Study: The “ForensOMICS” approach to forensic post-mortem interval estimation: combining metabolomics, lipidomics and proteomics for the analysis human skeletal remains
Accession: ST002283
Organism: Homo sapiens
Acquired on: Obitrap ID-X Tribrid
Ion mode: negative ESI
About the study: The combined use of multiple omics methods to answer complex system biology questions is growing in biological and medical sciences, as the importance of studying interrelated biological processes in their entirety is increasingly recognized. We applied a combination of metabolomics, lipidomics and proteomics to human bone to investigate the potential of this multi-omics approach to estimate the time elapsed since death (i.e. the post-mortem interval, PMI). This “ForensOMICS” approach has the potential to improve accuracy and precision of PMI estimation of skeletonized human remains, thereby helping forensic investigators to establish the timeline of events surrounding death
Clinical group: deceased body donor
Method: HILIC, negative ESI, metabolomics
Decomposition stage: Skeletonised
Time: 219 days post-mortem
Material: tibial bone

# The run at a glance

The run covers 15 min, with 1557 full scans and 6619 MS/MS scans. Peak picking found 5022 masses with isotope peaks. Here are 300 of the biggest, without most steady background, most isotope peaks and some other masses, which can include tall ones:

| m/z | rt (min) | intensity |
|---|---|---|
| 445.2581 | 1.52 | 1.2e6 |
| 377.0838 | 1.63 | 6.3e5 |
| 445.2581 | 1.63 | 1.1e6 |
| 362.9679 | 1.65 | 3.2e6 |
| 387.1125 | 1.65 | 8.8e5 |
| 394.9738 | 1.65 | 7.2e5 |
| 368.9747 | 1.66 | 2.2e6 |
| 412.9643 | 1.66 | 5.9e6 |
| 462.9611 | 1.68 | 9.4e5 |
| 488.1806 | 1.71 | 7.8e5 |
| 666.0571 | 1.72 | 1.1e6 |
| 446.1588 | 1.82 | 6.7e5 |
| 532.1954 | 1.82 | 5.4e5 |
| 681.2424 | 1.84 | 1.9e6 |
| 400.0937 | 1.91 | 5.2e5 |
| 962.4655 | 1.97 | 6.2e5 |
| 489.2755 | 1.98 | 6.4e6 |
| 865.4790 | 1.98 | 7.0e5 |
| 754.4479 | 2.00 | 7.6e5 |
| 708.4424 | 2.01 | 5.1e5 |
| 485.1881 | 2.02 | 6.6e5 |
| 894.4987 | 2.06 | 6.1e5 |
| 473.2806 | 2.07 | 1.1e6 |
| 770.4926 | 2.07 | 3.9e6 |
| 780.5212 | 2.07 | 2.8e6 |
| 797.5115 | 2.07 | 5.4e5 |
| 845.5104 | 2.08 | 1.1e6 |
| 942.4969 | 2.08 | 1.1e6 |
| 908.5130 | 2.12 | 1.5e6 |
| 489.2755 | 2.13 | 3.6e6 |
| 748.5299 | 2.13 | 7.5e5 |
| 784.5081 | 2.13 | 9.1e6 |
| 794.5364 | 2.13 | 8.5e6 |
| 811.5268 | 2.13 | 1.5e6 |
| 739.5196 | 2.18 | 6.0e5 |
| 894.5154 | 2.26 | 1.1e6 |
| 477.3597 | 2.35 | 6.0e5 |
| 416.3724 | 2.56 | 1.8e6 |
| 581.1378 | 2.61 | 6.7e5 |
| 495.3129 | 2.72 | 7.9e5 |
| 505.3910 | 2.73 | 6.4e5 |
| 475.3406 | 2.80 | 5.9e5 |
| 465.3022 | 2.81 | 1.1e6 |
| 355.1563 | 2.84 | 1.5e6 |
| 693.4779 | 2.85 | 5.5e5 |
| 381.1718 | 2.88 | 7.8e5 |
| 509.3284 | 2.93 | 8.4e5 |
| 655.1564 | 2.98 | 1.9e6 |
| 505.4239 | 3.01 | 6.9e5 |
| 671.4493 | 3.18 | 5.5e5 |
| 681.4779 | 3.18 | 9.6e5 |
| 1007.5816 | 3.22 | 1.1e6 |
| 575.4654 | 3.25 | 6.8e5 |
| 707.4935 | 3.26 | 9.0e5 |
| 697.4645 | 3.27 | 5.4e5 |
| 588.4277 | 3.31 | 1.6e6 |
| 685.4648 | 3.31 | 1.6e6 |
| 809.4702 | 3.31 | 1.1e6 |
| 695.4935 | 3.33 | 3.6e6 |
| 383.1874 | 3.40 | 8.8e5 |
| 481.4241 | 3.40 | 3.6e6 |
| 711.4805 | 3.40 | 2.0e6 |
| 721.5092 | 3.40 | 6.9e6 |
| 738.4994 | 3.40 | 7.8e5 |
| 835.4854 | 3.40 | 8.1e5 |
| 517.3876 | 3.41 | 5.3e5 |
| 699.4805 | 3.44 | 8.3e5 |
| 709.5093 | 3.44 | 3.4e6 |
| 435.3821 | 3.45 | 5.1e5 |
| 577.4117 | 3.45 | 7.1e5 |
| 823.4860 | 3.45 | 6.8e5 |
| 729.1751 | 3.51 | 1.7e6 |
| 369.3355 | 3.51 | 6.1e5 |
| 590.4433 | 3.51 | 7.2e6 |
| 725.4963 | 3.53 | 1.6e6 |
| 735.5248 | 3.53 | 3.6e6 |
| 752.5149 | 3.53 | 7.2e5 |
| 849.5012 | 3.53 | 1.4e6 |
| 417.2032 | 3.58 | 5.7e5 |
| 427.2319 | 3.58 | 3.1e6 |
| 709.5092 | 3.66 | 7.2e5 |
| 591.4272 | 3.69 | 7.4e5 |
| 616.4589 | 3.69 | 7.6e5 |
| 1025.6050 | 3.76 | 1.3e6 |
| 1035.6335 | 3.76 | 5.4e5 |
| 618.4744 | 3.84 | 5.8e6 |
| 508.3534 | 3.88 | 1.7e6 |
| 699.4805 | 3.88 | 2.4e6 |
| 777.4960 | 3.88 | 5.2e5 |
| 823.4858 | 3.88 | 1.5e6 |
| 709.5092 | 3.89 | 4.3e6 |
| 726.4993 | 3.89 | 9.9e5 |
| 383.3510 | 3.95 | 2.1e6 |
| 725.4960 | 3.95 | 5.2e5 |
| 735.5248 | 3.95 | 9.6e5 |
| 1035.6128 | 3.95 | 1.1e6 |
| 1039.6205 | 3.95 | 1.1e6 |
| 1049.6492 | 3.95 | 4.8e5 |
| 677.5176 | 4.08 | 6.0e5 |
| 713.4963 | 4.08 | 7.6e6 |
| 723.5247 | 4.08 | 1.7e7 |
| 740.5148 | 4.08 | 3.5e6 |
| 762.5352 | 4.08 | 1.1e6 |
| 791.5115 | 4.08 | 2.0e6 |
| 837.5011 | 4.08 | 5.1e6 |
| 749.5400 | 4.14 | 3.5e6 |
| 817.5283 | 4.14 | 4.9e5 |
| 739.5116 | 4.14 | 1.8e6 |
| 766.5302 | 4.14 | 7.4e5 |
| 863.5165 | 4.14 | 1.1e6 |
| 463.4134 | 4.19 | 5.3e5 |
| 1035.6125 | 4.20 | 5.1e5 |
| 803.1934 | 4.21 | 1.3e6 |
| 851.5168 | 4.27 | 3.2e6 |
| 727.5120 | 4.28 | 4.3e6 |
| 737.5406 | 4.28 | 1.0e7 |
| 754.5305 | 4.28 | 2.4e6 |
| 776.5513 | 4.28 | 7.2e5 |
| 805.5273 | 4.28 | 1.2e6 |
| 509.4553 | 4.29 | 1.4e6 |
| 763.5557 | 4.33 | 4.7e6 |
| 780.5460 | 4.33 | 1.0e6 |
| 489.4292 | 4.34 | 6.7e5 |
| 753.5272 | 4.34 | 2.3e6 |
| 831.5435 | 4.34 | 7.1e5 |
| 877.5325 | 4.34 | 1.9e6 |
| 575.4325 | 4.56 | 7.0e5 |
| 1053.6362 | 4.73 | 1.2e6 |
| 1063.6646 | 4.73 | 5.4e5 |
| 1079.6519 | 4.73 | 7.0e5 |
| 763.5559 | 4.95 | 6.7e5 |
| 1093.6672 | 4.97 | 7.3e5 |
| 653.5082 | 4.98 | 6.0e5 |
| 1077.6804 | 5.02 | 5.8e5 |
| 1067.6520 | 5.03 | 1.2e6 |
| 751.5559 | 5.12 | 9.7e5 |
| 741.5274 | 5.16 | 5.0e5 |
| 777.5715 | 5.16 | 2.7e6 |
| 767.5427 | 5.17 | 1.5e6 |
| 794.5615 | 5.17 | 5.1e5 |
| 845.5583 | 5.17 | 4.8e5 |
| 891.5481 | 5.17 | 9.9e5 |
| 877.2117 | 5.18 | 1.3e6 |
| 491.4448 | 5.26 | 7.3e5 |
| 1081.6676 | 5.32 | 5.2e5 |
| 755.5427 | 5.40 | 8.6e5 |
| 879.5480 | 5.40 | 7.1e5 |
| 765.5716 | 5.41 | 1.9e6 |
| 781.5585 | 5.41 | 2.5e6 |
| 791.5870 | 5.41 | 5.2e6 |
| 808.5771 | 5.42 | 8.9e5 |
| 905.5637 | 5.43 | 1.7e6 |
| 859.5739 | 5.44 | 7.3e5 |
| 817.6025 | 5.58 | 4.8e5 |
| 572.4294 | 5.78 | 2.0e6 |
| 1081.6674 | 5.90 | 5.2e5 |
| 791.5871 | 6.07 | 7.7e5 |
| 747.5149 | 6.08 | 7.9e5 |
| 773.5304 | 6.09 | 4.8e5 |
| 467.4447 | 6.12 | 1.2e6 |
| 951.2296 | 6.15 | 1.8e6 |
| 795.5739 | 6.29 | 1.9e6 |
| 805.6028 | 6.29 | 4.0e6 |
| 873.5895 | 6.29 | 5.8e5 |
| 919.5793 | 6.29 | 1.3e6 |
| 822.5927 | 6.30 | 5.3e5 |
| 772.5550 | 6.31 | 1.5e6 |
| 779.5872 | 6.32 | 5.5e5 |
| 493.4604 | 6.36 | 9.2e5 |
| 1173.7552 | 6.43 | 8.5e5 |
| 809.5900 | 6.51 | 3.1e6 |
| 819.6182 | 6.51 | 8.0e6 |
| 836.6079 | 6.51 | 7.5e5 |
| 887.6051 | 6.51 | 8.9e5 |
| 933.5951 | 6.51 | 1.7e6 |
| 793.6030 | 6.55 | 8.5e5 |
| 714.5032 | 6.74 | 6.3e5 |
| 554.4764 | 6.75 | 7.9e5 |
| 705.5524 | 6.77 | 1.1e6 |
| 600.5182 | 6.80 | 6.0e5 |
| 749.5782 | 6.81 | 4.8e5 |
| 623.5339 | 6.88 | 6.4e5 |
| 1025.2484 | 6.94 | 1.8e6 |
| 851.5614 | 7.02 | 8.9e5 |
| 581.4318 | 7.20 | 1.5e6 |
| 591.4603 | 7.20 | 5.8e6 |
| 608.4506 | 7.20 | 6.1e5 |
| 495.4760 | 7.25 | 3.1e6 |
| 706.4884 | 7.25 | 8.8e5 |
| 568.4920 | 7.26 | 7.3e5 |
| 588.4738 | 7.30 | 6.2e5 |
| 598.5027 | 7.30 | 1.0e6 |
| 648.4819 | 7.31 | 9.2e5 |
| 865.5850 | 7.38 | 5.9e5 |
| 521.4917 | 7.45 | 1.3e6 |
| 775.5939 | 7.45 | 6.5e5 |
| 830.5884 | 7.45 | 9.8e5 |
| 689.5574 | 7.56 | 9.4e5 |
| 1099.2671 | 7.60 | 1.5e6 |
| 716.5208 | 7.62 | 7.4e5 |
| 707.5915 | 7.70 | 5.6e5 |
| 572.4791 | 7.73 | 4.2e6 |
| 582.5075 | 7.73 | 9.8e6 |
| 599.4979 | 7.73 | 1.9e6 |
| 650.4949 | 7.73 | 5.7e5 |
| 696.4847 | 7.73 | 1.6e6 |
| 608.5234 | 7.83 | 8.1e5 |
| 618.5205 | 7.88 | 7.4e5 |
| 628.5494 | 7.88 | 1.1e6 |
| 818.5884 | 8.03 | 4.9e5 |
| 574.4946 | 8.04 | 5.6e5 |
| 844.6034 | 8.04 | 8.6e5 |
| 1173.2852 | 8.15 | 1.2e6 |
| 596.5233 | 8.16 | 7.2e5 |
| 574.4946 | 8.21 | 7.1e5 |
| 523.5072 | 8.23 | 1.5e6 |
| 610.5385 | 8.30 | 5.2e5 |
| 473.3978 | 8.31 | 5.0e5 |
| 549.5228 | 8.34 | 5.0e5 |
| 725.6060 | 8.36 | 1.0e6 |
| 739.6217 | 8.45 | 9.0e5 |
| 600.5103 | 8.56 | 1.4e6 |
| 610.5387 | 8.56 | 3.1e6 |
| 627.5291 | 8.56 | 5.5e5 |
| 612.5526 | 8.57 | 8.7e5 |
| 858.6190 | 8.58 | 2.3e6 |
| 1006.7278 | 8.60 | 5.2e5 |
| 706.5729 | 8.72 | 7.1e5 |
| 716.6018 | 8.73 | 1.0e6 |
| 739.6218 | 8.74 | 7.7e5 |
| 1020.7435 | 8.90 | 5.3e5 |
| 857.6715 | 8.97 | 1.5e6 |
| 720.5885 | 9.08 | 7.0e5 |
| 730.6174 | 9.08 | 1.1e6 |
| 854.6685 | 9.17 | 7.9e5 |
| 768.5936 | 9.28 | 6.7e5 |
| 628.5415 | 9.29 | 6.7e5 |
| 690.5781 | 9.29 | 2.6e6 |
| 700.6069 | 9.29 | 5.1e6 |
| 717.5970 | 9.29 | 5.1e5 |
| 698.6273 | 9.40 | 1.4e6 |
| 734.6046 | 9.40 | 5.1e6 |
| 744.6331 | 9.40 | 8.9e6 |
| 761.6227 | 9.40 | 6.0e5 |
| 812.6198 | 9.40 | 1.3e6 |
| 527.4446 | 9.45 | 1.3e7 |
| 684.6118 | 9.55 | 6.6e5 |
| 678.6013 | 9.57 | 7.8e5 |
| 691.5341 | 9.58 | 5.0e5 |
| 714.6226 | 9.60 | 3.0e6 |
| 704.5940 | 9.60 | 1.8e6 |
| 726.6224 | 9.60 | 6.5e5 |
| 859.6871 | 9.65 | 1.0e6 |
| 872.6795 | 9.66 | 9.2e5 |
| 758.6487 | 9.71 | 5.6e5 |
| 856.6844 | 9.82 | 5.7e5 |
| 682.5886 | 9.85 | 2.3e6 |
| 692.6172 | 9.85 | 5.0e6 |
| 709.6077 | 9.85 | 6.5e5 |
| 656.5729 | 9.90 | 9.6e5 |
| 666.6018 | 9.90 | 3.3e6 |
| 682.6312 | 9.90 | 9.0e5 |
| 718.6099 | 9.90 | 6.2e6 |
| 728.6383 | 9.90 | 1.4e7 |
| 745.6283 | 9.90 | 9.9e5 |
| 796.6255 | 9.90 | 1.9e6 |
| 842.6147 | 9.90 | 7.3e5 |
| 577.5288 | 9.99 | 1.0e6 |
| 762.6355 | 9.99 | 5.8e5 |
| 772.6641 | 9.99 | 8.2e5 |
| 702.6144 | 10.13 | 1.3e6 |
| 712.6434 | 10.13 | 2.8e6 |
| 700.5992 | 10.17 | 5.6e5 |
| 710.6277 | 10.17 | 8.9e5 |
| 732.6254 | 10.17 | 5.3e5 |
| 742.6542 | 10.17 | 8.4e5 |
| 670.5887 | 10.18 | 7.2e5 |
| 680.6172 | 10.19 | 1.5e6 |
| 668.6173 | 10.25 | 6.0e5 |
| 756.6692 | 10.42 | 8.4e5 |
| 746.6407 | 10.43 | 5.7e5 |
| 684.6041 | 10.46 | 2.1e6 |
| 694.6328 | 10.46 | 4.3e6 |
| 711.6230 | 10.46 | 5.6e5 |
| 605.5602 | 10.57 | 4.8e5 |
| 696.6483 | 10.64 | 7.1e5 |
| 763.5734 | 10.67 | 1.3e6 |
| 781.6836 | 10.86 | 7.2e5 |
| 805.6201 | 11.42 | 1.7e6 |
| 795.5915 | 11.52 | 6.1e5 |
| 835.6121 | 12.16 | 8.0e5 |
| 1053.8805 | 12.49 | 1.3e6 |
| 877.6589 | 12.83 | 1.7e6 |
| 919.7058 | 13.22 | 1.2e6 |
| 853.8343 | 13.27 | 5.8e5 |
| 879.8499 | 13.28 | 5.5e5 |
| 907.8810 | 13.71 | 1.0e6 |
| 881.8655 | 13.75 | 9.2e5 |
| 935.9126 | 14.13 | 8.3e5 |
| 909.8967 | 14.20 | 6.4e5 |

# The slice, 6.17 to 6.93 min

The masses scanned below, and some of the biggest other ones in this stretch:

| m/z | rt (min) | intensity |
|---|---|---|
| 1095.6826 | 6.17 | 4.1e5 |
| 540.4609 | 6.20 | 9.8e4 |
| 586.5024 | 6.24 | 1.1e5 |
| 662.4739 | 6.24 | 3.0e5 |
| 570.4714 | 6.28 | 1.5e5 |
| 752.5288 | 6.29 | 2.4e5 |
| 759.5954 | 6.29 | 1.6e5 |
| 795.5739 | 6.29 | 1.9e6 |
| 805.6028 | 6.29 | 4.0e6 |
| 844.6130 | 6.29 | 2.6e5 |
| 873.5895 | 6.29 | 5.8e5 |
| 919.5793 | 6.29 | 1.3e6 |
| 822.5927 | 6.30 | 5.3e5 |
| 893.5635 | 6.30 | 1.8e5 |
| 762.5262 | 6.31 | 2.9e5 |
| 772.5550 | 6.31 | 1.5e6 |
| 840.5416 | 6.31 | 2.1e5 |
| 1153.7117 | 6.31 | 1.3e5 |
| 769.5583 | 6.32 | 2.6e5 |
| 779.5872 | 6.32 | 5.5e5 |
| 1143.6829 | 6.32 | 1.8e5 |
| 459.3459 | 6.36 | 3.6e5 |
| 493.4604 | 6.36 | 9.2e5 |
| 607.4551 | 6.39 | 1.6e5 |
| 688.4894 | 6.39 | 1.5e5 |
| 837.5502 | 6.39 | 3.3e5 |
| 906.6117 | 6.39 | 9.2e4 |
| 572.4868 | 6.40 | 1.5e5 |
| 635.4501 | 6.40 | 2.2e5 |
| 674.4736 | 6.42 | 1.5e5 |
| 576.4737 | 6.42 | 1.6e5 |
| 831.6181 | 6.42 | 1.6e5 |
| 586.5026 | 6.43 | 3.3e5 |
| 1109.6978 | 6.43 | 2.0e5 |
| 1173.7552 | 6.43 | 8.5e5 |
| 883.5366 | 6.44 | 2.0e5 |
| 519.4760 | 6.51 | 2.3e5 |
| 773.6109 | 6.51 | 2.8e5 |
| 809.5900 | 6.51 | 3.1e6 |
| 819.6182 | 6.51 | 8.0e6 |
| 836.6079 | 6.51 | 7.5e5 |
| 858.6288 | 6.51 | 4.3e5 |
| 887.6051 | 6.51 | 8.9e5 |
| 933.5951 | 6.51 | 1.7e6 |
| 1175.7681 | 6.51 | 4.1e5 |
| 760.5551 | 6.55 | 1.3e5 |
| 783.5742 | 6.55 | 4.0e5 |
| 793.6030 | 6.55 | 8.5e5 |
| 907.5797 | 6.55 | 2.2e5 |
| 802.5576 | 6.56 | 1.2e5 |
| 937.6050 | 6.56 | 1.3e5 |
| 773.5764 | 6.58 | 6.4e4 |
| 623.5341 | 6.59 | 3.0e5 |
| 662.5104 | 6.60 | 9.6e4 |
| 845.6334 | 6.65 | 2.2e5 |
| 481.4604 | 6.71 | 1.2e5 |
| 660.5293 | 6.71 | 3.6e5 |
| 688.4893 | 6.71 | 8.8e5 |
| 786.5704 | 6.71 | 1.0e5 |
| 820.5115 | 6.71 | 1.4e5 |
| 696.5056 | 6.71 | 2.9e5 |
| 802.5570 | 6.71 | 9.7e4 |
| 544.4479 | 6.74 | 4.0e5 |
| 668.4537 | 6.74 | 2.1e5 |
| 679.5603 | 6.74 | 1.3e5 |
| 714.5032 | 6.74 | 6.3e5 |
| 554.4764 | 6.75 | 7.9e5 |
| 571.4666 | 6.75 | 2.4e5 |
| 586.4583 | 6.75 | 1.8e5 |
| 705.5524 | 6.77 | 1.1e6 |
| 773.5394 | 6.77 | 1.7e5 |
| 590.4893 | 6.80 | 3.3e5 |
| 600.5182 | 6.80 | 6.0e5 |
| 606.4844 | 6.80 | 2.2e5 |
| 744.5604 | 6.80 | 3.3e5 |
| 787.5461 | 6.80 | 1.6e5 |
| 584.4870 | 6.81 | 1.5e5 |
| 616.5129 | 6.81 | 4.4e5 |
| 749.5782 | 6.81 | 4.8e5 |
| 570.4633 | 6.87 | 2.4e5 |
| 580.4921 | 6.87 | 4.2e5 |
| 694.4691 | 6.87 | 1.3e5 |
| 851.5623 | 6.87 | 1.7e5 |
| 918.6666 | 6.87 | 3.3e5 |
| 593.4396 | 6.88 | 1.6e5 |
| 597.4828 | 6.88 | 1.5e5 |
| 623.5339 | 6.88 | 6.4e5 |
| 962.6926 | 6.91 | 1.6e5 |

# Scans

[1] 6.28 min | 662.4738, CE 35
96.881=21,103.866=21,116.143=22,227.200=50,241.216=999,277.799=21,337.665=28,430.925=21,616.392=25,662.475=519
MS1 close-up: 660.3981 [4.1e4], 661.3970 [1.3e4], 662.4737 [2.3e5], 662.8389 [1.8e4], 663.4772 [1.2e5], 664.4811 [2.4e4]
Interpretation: C35H69NO8P-; most likely C35H70NO8P as [M-H]-. No structure assigned. Estimated probability 0.75.
Peaks: 227.200: C14H27O2- | 241.216: C15H29O2- | 662.475: C35H69NO8P- precursor

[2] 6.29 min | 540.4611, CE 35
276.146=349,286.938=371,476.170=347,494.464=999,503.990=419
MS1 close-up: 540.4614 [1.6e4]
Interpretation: Ion formula probably C32H62NO5-. A better scan would help confirm this. Much of the strong signal is not assigned to this ion.

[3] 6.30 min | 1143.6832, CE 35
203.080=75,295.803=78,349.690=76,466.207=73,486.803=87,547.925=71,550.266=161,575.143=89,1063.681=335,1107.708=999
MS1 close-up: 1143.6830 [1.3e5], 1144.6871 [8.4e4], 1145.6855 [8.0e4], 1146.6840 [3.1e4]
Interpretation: Neutral losses: HCl to 1107.708. No formula scored well. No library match.

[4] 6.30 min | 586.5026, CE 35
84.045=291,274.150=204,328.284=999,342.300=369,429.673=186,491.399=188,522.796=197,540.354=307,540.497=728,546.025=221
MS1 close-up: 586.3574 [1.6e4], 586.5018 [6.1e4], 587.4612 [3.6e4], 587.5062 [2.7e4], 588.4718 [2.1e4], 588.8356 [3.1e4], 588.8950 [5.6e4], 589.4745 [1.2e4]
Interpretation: Ion formula C34H68NO6-; adduct and structure open. A better scan would help confirm this. Estimated probability 0.98.
Peaks: 84.045: C4H6NO- | 328.284: C19H38NO3- | 342.300: C20H40NO3- | 540.497: C33H66NO4-

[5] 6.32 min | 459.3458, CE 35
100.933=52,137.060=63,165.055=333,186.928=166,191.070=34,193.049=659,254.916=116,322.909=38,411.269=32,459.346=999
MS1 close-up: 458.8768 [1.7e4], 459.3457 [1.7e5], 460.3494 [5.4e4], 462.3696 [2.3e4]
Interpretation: C29H47O4-; most likely C29H48O4 as [M-H]-. No structure assigned. Estimated probability 0.96. Class: Prenol lipids.
Peaks: 137.060: C8H9O2- | 165.055: C9H9O3- | 191.070: C11H11O3- | 193.049: C10H9O4- | 459.346: C29H47O4- precursor

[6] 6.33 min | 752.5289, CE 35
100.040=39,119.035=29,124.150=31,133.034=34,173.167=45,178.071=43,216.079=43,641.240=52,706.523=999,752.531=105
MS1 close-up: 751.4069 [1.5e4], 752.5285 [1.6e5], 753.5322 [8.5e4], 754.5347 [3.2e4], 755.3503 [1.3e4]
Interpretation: Ion formula C42H74NO10-; adduct and structure open. Estimated probability 1.00.
Peaks: 178.071: C6H12NO5- | 706.523: C41H72NO8- | 752.531: C42H74NO10- precursor

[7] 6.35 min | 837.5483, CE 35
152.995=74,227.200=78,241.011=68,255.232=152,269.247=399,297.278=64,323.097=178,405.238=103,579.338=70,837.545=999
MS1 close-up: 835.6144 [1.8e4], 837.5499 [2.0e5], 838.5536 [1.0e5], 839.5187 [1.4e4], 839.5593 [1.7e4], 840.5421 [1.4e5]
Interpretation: Lipid: PI 17:0_17:0 (C43H83O13P, [M-H]-). The spectrum gives chain length, not branching or attachment site.
Peaks: 152.995: C3H6O5P- | 227.200: C14H27O2- | 241.011: C6H10O8P- | 255.232: C16H31O2- | 269.247: C17H33O2- | 297.278: C19H37O2- | 837.545: C43H82O13P- precursor

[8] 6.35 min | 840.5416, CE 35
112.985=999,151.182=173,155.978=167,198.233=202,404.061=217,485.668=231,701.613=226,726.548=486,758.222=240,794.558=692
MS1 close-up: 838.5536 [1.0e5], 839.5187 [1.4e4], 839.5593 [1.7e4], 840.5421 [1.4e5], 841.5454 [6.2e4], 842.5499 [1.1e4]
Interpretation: Ion formula C43H79NNaO13-; adduct and structure open. This ion alone may not settle the call. Estimated probability 0.95.
Peaks: 112.985: C2H2NaO4-

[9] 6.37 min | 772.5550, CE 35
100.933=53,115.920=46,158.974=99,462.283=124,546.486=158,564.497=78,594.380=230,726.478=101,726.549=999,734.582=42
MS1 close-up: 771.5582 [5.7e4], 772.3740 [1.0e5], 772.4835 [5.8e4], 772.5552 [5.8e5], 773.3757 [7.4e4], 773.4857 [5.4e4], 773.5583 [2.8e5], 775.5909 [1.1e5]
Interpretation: Ion formula C42H78NO11-; adduct and structure open. Estimated probability 0.98.
Peaks: 546.486: C35H64NO3- | 564.497: C35H66NO4- | 594.380: C29H56NO11- | 726.549: C41H76NO9-

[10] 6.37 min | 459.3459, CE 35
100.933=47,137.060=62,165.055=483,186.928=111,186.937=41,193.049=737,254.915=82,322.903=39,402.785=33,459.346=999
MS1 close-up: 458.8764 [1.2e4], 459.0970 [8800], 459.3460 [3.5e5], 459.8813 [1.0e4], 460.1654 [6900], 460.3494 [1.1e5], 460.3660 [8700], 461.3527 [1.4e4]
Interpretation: C29H47O4-; most likely C29H48O4 as [M-H]-. No structure assigned. Estimated probability 0.95.
Peaks: 137.060: C8H9O2- | 165.055: C9H9O3- | 193.049: C10H9O4- | 459.346: C29H47O4- precursor

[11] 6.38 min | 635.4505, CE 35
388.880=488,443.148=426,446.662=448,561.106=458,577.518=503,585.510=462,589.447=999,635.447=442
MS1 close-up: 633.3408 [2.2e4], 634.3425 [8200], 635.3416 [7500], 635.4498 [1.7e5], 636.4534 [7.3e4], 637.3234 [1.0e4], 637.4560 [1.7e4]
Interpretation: Ion formula probably C37H63O8-. Much of the strong signal is not assigned to this ion.

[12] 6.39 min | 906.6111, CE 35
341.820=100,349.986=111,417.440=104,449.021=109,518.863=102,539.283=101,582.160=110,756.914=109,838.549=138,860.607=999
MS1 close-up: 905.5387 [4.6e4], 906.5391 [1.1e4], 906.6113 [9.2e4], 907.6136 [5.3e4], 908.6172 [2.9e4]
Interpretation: Ion formula probably C47H88NO15-. A better scan would help confirm this. Estimated probability 0.70.
Peaks: 838.549: C42H80NO15- | 860.607: C46H86NO13-

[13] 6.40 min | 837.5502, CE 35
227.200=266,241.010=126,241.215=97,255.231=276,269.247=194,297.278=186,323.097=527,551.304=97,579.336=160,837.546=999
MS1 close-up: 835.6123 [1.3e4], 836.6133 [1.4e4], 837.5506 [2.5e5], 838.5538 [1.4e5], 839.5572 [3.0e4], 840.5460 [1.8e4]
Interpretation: Level 3: PI 34:0 | C43H83O13P | [M-H]-.
Peaks: 227.200: C14H27O2- | 241.010: C6H10O8P- | 241.215: C15H29O2- | 255.231: C16H31O2- | 269.247: C17H33O2- | 297.278: C19H37O2- | 837.546: C43H82O13P- precursor

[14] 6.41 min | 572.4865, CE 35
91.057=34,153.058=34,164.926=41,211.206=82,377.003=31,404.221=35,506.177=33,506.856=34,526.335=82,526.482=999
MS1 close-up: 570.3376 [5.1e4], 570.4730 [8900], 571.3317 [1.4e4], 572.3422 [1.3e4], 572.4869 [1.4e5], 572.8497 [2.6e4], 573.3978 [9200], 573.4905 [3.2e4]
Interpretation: Ion formula C33H66NO6-; adduct and structure open. Estimated probability 0.99. Class: Sphingolipids.
Peaks: 211.206: C14H27O- | 526.482: C32H64NO4-

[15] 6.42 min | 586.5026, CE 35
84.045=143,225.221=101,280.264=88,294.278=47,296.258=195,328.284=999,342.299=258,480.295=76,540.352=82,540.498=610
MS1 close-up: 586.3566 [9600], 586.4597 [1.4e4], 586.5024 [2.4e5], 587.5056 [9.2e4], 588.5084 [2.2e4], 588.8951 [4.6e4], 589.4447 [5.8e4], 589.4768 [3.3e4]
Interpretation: Ion formula C34H68NO6-; adduct and structure open. Estimated probability 1.00.
Peaks: 84.045: C4H6NO- | 225.221: C15H29O- | 280.264: C18H34NO- | 294.278: C19H36NO- | 296.258: C18H34NO2- | 328.284: C19H38NO3- | 342.299: C20H40NO3- | 540.498: C33H66NO4-

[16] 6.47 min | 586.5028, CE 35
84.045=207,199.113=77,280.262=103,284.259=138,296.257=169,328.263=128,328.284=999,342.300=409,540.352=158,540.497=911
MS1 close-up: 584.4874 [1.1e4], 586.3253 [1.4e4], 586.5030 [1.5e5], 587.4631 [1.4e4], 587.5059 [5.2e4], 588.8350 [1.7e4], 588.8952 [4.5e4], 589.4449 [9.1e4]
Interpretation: Ion formula C34H68NO6-; adduct and structure open. Estimated probability 1.00.
Peaks: 84.045: C4H6NO- | 199.113: C14H15O- | 280.262: C18H34NO- | 284.259: C17H34NO2- | 296.257: C18H34NO2- | 328.284: C19H38NO3- | 342.300: C20H40NO3- | 540.497: C33H66NO4-

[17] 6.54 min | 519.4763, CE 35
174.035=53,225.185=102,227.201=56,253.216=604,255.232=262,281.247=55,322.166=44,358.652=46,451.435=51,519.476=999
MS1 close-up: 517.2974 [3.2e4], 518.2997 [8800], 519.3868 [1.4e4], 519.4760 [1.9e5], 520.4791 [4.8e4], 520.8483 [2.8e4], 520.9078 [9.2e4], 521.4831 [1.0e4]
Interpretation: C34H63O3-; most likely C34H64O3 as [M-H]-. No structure assigned. Estimated probability 0.94.
Peaks: 225.185: C14H25O2- | 227.201: C14H27O2- | 253.216: C16H29O2- | 255.232: C16H31O2- | 281.247: C18H33O2- | 519.476: C34H63O3- precursor
Ranked candidates for C34H64O3 [M-H]-: [(Z,12R)-12-hydroxyoctadec-9-enyl] (Z)-hexadec-9-enoate, CCCCCCC=CCCCCCCCC(=O)OCCCCCCCCC=CCC(O)CCCCCC: 0.20 | [(Z)-hexadec-9-enoyl] octadecanoate, CCCCCCC=CCCCCCCCC(=O)OC(=O)CCCCCCCCCCCCCCCCC: 0.12 | 16-hydroxyhexadecyl (9Z,12Z)-octadeca-9,12-dienoate, CCCCCC=CCC=CCCCCCCCC(=O)OCCCCCCCCCCCCCCCCO: 0.06 | none of these: 0.62

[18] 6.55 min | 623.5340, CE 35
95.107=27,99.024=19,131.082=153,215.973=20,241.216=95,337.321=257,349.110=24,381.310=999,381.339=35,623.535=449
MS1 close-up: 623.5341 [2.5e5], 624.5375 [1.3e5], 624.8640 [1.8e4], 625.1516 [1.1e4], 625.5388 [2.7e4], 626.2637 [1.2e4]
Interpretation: C37H71N2O5-; most likely C37H72N2O5 as [M-H]-. No structure assigned. Estimated probability 0.96. Class: Carboxylic acids and derivatives.
Peaks: 131.082: C5H11N2O2- | 241.216: C15H29O2- | 337.321: C21H41N2O- | 381.310: C22H41N2O3- | 623.535: C37H71N2O5- precursor
Ranked candidates for C37H72N2O5 [M-H]-: Ornithine-containing lipid, CC(C)CCCCCCCCCCCC(=O)OC(CCCCCCCCCCCC(C)C)CC(=O)NC(CCCN)C(=O)O: 0.24 | NAOrn 15:0/17:0, CCCCCCCCCCCCCCC(=O)OC(CCCCCCCC)CCCCCCCC(=O)NC(CCCN)C(=O)O: 0.16 | none of these: 0.60

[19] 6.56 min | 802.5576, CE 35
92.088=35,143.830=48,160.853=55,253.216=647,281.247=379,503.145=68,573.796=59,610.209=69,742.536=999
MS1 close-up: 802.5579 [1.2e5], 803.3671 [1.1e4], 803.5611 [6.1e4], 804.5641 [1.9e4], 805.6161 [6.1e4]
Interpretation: phosphatidylcholine; PC 16:1_18:1; C42H80NO8P; [M+HCOO]-. Double-bond positions are not determined.
Peaks: 253.216: C16H29O2- | 281.247: C18H33O2- | 742.536: C41H77NO8P-

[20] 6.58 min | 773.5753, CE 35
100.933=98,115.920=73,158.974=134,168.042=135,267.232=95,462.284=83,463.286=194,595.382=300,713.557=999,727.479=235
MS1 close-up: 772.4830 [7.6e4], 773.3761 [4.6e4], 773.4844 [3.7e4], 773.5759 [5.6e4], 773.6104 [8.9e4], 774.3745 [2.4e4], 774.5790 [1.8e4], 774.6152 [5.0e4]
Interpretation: [M+HCOO]- of SM 36:2;O2, C41H81N2O6P. Estimated probability 0.95.
Peaks: 168.042: C4H11NO4P- | 267.232: C17H31O2- | 713.557: C40H78N2O6P-

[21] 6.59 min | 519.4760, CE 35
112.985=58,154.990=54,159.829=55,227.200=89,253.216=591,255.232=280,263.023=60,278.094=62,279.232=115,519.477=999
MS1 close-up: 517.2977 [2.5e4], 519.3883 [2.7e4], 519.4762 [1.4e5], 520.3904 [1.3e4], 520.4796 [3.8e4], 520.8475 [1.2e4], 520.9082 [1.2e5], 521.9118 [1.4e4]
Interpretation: C34H63O3-; most likely C34H64O3 as [M-H]-. No structure assigned. Estimated probability 0.93.
Peaks: 227.200: C14H27O2- | 253.216: C16H29O2- | 255.232: C16H31O2- | 279.232: C18H31O2- | 519.477: C34H63O3- precursor
Ranked candidates for C34H64O3 [M-H]-: [(Z,12R)-12-hydroxyoctadec-9-enyl] (Z)-hexadec-9-enoate, CCCCCCC=CCCCCCCCC(=O)OCCCCCCCCC=CCC(O)CCCCCC: 0.20 | [(Z)-hexadec-9-enoyl] octadecanoate, CCCCCCC=CCCCCCCCC(=O)OC(=O)CCCCCCCCCCCCCCCCC: 0.12 | 16-hydroxyhexadecyl (9Z,12Z)-octadeca-9,12-dienoate, CCCCCC=CCC=CCCCCCCCC(=O)OCCCCCCCCCCCCCCCCO: 0.06 | none of these: 0.62

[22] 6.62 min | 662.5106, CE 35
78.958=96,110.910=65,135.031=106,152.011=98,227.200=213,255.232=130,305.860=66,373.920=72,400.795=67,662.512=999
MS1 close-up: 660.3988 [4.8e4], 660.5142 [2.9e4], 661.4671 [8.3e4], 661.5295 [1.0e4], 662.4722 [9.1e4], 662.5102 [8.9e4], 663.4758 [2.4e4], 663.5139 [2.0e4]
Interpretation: Candidate ion formulas, none certain: C36H73NO7P- 0.57. Top candidate: [M-H]- of C36H74NO7P. Assuming C36H73NO7P-: assigned ions: 255.232 C16H31O2-, 227.200 C14H27O2-, 152.011 C3H7NO4P-, 78.958 O3P-. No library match. The spectrum may be mixed.

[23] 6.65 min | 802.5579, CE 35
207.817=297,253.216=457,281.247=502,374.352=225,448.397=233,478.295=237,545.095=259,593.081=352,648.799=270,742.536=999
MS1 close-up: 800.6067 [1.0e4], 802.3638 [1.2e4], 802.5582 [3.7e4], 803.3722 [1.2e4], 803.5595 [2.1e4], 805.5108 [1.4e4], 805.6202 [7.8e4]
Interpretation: PC 16:1_18:1, C42H80NO8P, [M+HCOO]-; phosphatidylcholine by its class-specific fragments.
Peaks: 253.216: C16H29O2- | 281.247: C18H33O2- | 448.397: C25H54NO5- | 478.295: C23H45NO7P- | 742.536: C41H77NO8P-

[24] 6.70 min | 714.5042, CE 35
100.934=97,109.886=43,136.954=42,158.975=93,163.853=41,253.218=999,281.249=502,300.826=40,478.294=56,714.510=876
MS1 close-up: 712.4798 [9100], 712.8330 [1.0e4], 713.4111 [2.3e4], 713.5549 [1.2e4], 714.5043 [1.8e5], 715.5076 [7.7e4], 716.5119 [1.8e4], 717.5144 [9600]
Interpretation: [M-H]- of PE 34:2, C39H74NO8P. Estimated probability 0.93.
Peaks: 253.218: C16H29O2- | 281.249: C18H33O2- | 478.294: C23H45NO7P- | 714.510: C39H73NO8P- precursor

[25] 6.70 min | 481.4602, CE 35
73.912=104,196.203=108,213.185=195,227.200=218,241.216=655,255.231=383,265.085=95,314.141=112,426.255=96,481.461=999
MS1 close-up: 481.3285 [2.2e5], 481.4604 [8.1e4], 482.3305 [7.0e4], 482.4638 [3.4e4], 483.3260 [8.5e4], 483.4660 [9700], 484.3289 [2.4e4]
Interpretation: C31H61O3-; most likely C31H62O3 as [M-H]-. No structure assigned. Estimated probability 0.70. Class: Fatty Acyls. The spectrum may be mixed.
Peaks: 213.185: C13H25O2- | 227.200: C14H27O2- | 241.216: C15H29O2- | 255.231: C16H31O2- | 481.461: C31H61O3- precursor

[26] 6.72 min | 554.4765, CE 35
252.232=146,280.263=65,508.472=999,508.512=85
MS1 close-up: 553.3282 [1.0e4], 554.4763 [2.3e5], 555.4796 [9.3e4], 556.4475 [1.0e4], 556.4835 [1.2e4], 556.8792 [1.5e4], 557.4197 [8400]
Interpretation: Ion formula C33H64NO5-; adduct and structure open. Estimated probability 1.00.
Peaks: 252.232: C16H30NO- | 280.263: C18H34NO- | 508.472: C32H62NO3-

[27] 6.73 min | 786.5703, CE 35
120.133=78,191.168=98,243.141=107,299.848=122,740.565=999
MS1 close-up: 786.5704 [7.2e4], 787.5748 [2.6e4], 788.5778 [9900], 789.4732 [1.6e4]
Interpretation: Ion formula C43H80NO11-; adduct and structure open. A better scan would help confirm this. Estimated probability 0.97.
Peaks: 740.565: C42H78NO9-

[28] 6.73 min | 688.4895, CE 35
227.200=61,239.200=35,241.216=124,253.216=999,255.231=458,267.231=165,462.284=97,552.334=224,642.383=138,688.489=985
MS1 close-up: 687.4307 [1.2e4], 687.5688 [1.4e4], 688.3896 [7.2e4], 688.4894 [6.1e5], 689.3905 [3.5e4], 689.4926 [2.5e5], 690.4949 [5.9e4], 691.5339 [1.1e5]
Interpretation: Level 3: PE 16:0_16:1 | C37H72NO8P | [M-H]-.
Peaks: 227.200: C14H27O2- | 241.216: C15H29O2- | 253.216: C16H29O2- | 255.231: C16H31O2- | 267.231: C17H31O2- | 688.489: C37H71NO8P- precursor

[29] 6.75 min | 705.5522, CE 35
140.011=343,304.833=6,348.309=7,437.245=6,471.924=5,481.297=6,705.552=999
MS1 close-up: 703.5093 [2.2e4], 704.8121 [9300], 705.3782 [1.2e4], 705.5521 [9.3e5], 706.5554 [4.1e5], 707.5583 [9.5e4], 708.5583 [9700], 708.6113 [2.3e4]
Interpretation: Tentatively the lipid PE-Cer 36:0;O3 (C38H79N2O7P, [M-H]-). Estimated probability 0.55.
Peaks: 140.011: C2H7NO4P- | 705.552: C38H78N2O7P- precursor

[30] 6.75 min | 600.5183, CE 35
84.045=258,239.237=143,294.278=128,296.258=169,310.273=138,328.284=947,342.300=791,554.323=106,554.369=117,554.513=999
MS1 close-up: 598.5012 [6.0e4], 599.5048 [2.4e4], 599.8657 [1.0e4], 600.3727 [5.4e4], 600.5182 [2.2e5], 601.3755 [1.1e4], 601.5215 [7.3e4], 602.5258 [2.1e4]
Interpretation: Ion formula C35H70NO6-; adduct and structure open. Estimated probability 1.00.
Peaks: 84.045: C4H6NO- | 239.237: C16H31O- | 294.278: C19H36NO- | 296.258: C18H34NO2- | 310.273: C19H36NO2- | 328.284: C19H38NO3- | 342.300: C20H40NO3- | 554.513: C34H68NO4-

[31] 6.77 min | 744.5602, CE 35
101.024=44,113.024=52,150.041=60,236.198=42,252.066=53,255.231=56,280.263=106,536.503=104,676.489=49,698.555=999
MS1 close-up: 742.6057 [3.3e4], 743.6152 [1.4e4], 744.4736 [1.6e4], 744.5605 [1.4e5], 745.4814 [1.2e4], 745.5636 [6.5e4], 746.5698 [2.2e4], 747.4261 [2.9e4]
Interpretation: Ion formula C41H78NO10-; adduct and structure open. Estimated probability 0.99.
Peaks: 101.024: C4H5O3- | 113.024: C5H5O3- | 150.041: C4H8NO5- | 252.066: C15H10NO3- | 255.231: C16H31O2- | 280.263: C18H34NO- | 536.503: C34H66NO3- | 698.555: C40H76NO8-

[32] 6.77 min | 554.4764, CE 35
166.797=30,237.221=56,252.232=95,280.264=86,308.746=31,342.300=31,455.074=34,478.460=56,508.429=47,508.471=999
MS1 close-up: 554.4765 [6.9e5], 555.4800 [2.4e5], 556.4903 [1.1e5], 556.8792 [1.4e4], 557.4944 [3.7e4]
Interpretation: Ion formula C33H64NO5-; adduct and structure open. Estimated probability 1.00. Class: Sphingolipids.
Peaks: 237.221: C16H29O- | 252.232: C16H30NO- | 280.264: C18H34NO- | 478.460: C31H60NO2- | 508.471: C32H62NO3-

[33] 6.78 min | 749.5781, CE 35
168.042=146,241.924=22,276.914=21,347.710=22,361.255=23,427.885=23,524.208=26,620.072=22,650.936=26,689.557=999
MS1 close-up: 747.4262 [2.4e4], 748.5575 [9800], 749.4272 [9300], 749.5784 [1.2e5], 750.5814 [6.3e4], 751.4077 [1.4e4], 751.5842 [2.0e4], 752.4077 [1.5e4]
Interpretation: Lipid: SM 34:0;O2 (C39H81N2O6P, [M+HCOO]-).
Peaks: 168.042: C4H11NO4P- | 689.557: C38H78N2O6P-

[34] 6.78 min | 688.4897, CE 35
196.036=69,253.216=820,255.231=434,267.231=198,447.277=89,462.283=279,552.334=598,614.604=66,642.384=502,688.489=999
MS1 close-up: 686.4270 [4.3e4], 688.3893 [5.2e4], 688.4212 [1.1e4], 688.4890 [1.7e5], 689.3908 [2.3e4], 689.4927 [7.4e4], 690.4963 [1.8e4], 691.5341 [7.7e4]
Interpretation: Lipid: PE 16:0_16:1 (C37H72NO8P, [M-H]-).
Peaks: 196.036: C5H11NO5P- | 253.216: C16H29O2- | 255.231: C16H31O2- | 267.231: C17H31O2- | 688.489: C37H71NO8P- precursor

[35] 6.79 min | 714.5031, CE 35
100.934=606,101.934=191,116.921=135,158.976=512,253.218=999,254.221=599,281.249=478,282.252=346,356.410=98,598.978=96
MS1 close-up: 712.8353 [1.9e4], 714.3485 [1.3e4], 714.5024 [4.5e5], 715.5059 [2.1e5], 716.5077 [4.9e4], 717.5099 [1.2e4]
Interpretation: C39H73NO8P-; most likely C39H74NO8P as [M-H]-. No structure assigned. Much of the strong signal is not assigned to this ion.

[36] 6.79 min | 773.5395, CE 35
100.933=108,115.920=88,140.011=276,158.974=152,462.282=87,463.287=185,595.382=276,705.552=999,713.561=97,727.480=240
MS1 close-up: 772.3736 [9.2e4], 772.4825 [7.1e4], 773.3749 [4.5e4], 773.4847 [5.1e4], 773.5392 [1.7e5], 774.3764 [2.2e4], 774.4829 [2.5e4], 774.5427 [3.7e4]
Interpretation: Appears at about the same time as scan 29, and the two masses fit one molecule, C38H79N2O7P, as [M-H]- there and [M-H+HCOONa]- here. Tentatively the lipid PE-Cer 36:0;O3 (C38H79N2O7P, [M-H+HCOONa]-). This ion alone may not settle the call. Estimated probability 0.69.
Peaks: 462.282: C19H45NO9P- | 727.480: C38H73NaO9P-

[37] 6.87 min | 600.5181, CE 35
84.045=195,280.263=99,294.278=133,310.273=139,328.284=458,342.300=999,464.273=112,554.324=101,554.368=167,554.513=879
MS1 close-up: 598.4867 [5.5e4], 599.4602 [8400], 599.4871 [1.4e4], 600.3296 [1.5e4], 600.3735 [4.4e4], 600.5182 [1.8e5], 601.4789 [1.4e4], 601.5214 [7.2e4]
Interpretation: Ion formula C35H70NO6-; adduct and structure open. Estimated probability 1.00.
Peaks: 84.045: C4H6NO- | 280.263: C18H34NO- | 294.278: C19H36NO- | 310.273: C19H36NO2- | 328.284: C19H38NO3- | 342.300: C20H40NO3- | 554.513: C34H68NO4-

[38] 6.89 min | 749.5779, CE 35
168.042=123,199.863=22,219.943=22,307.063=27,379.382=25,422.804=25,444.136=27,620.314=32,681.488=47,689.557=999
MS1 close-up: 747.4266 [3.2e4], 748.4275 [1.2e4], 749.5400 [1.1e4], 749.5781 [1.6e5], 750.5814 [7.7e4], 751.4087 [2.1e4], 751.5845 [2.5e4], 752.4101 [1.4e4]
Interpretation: sphingomyelin; SM 34:0;O2; C39H81N2O6P; [M+HCOO]-.
Peaks: 168.042: C4H11NO4P- | 689.557: C38H78N2O6P-

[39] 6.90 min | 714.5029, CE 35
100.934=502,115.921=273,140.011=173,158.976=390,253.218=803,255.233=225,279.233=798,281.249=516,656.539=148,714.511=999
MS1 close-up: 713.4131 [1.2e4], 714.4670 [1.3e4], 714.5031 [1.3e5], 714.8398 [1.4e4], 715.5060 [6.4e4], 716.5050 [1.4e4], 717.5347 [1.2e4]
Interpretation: Lipid: PE 34:2 (C39H74NO8P, [M-H]-). Only the total of carbons and double bonds is known.
Peaks: 140.011: C2H7NO4P- | 253.218: C16H29O2- | 255.233: C16H31O2- | 279.233: C18H31O2- | 281.249: C18H33O2- | 714.511: C39H73NO8P- precursor

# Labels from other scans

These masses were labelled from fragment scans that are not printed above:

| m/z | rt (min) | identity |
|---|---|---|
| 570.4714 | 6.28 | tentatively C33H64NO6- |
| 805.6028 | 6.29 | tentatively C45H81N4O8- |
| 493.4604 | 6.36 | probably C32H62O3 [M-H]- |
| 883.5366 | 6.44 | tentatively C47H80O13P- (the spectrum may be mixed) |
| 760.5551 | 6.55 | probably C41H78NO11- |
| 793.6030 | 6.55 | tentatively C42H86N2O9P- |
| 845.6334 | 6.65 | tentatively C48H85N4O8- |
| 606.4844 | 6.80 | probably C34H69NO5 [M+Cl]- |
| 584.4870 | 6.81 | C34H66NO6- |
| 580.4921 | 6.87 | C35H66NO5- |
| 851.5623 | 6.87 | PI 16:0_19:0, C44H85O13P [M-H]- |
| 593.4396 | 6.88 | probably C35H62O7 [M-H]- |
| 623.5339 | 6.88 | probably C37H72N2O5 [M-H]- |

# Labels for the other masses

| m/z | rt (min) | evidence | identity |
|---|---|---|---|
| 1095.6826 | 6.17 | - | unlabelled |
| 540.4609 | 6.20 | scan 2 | tentatively C32H62NO5- (the spectrum may be mixed) |
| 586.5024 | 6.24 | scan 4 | probably C34H68NO6- |
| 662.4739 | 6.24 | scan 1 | probably C35H70NO8P [M-H]- |
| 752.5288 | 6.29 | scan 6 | C42H74NO10- |
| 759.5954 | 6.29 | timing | probably [M-H]- of the molecule that gives 805.6028 (tentatively C44H80N4O6) |
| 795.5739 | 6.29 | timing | probably [M+Cl]- of the molecule that gives 805.6028 (tentatively C44H80N4O6) |
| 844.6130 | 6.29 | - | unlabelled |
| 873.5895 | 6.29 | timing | probably [M+HCOO+HCOONa]- of the molecule that gives 805.6028 (tentatively C44H80N4O6) |
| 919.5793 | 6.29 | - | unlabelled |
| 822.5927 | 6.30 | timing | probably [M+NO3]- of the molecule that gives 805.6028 (tentatively C44H80N4O6) |
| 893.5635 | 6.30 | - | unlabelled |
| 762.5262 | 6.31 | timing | probably [M+Cl]- of the molecule that gives 772.5550 (C41H77NO9) |
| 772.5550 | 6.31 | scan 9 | C42H78NO11-, which with 762.5262 and 840.5416 fits [M+HCOO]- of C41H77NO9 |
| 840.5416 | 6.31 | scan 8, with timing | probably [M+HCOO+HCOONa]- of the molecule that gives 772.5550 (C41H77NO9) |
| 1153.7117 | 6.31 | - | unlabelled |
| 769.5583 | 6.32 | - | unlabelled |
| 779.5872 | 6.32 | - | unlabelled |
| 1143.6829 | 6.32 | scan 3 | unlabelled |
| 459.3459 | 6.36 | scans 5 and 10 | probably C29H48O4 [M-H]- |
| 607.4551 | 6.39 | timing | probably [M+CF3COO]- of the molecule that gives 493.4604 (C32H62O3) |
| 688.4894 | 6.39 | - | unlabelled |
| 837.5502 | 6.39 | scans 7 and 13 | PI 17:0_17:0, C43H83O13P [M-H]- |
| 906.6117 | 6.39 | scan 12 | tentatively C47H88NO15- |
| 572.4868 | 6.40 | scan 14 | C33H66NO6- |
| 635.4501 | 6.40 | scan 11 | tentatively C37H63O8- (the spectrum may be mixed) |
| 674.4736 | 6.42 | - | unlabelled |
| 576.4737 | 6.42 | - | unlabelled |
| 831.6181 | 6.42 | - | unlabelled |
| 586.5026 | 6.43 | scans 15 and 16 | C34H68NO6- |
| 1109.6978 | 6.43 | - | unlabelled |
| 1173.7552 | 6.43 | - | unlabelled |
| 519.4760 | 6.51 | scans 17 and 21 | probably C34H64O3 [M-H]- |
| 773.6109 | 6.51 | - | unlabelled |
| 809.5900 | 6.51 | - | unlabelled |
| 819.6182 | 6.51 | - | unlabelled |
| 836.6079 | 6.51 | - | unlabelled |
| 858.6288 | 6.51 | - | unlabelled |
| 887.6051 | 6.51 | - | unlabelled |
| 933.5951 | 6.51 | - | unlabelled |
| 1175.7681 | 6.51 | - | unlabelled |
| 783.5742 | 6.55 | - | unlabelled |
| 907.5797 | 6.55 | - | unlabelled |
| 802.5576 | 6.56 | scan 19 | PC 16:1_18:1, C42H80NO8P [M+HCOO]- |
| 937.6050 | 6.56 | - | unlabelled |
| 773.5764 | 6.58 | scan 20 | SM 36:2;O2, C41H81N2O6P [M+HCOO]- |
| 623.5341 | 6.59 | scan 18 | probably C37H72N2O5 [M-H]- |
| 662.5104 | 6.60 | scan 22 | unlabelled |
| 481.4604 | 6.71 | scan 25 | probably C31H62O3 [M-H]- (the spectrum may be mixed) |
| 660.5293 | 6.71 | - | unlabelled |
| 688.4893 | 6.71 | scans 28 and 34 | PE 16:0_16:1, C37H72NO8P [M-H]- |
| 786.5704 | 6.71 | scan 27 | probably C43H80NO11- |
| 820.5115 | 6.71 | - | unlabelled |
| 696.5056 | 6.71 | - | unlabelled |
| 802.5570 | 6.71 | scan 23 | PC 16:1_18:1, C42H80NO8P [M+HCOO]- |
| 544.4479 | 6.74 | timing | probably [M+Cl]- of the molecule that gives 554.4764 (C32H63NO3) |
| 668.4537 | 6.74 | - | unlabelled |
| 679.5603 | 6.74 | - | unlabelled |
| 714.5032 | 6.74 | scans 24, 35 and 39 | PE 34:2, C39H74NO8P [M-H]- |
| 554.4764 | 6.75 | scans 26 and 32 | C33H64NO5-, which with 544.4479 and 571.4666 fits [M+HCOO]- of C32H63NO3 |
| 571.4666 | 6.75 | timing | probably [M+NO3]- of the molecule that gives 554.4764 (C32H63NO3) |
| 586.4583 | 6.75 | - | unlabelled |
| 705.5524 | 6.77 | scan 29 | tentatively PE-Cer 36:0;O3, C38H79N2O7P [M-H]- |
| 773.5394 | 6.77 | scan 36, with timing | probably [M-H+HCOONa]- of the molecule that gives 705.5524 (tentatively PE-Cer 36:0;O3) |
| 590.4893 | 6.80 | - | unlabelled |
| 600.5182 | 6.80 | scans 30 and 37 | C35H70NO6- |
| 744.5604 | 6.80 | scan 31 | C41H78NO10- |
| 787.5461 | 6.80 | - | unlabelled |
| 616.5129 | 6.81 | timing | probably [M+HCOO]- of the molecule that gives 606.4844 (C34H69NO5) |
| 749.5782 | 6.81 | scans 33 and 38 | SM 34:0;O2, C39H81N2O6P [M+HCOO]- |
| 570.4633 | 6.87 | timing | probably [M+Cl]- of the molecule that gives 580.4921 (C34H65NO3) |
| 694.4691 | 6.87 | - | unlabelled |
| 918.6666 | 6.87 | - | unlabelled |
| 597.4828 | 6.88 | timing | probably [M+NO3]- of the molecule that gives 580.4921 (C34H65NO3) |
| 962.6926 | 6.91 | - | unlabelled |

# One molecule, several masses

- At 6.29 min, 5 masses probably come from one molecule, C44H80N4O6: 805.6028 [M+HCOO]-, 759.5954 [M-H]-, 795.5739 [M+Cl]-, 822.5927 [M+NO3]- and 873.5895 [M+HCOO+HCOONa]-.
- At 6.31 min, 3 masses probably come from one molecule, C41H77NO9: 772.5550 [M+HCOO]-, 762.5262 [M+Cl]- and 840.5416 [M+HCOO+HCOONa]-.
- At 6.36 min, 2 masses probably come from one molecule, C32H62O3: 493.4604 [M-H]- and 607.4551 [M+CF3COO]-.
- At 6.75 min, 3 masses probably come from one molecule, C32H63NO3: 554.4764 [M+HCOO]-, 544.4479 [M+Cl]- and 571.4666 [M+NO3]-.
- At 6.77 min, 2 masses probably come from one molecule, tentatively PE-Cer 36:0;O3 (C38H79N2O7P): 705.5524 [M-H]- and 773.5394 [M-H+HCOONa]-.
- At 6.80 min, 2 masses probably come from one molecule, C34H69NO5: 606.4844 [M+Cl]- and 616.5129 [M+HCOO]-.
- At 6.87 min, 3 masses probably come from one molecule, C34H65NO3: 580.4921 [M+HCOO]-, 570.4633 [M+Cl]- and 597.4828 [M+NO3]-.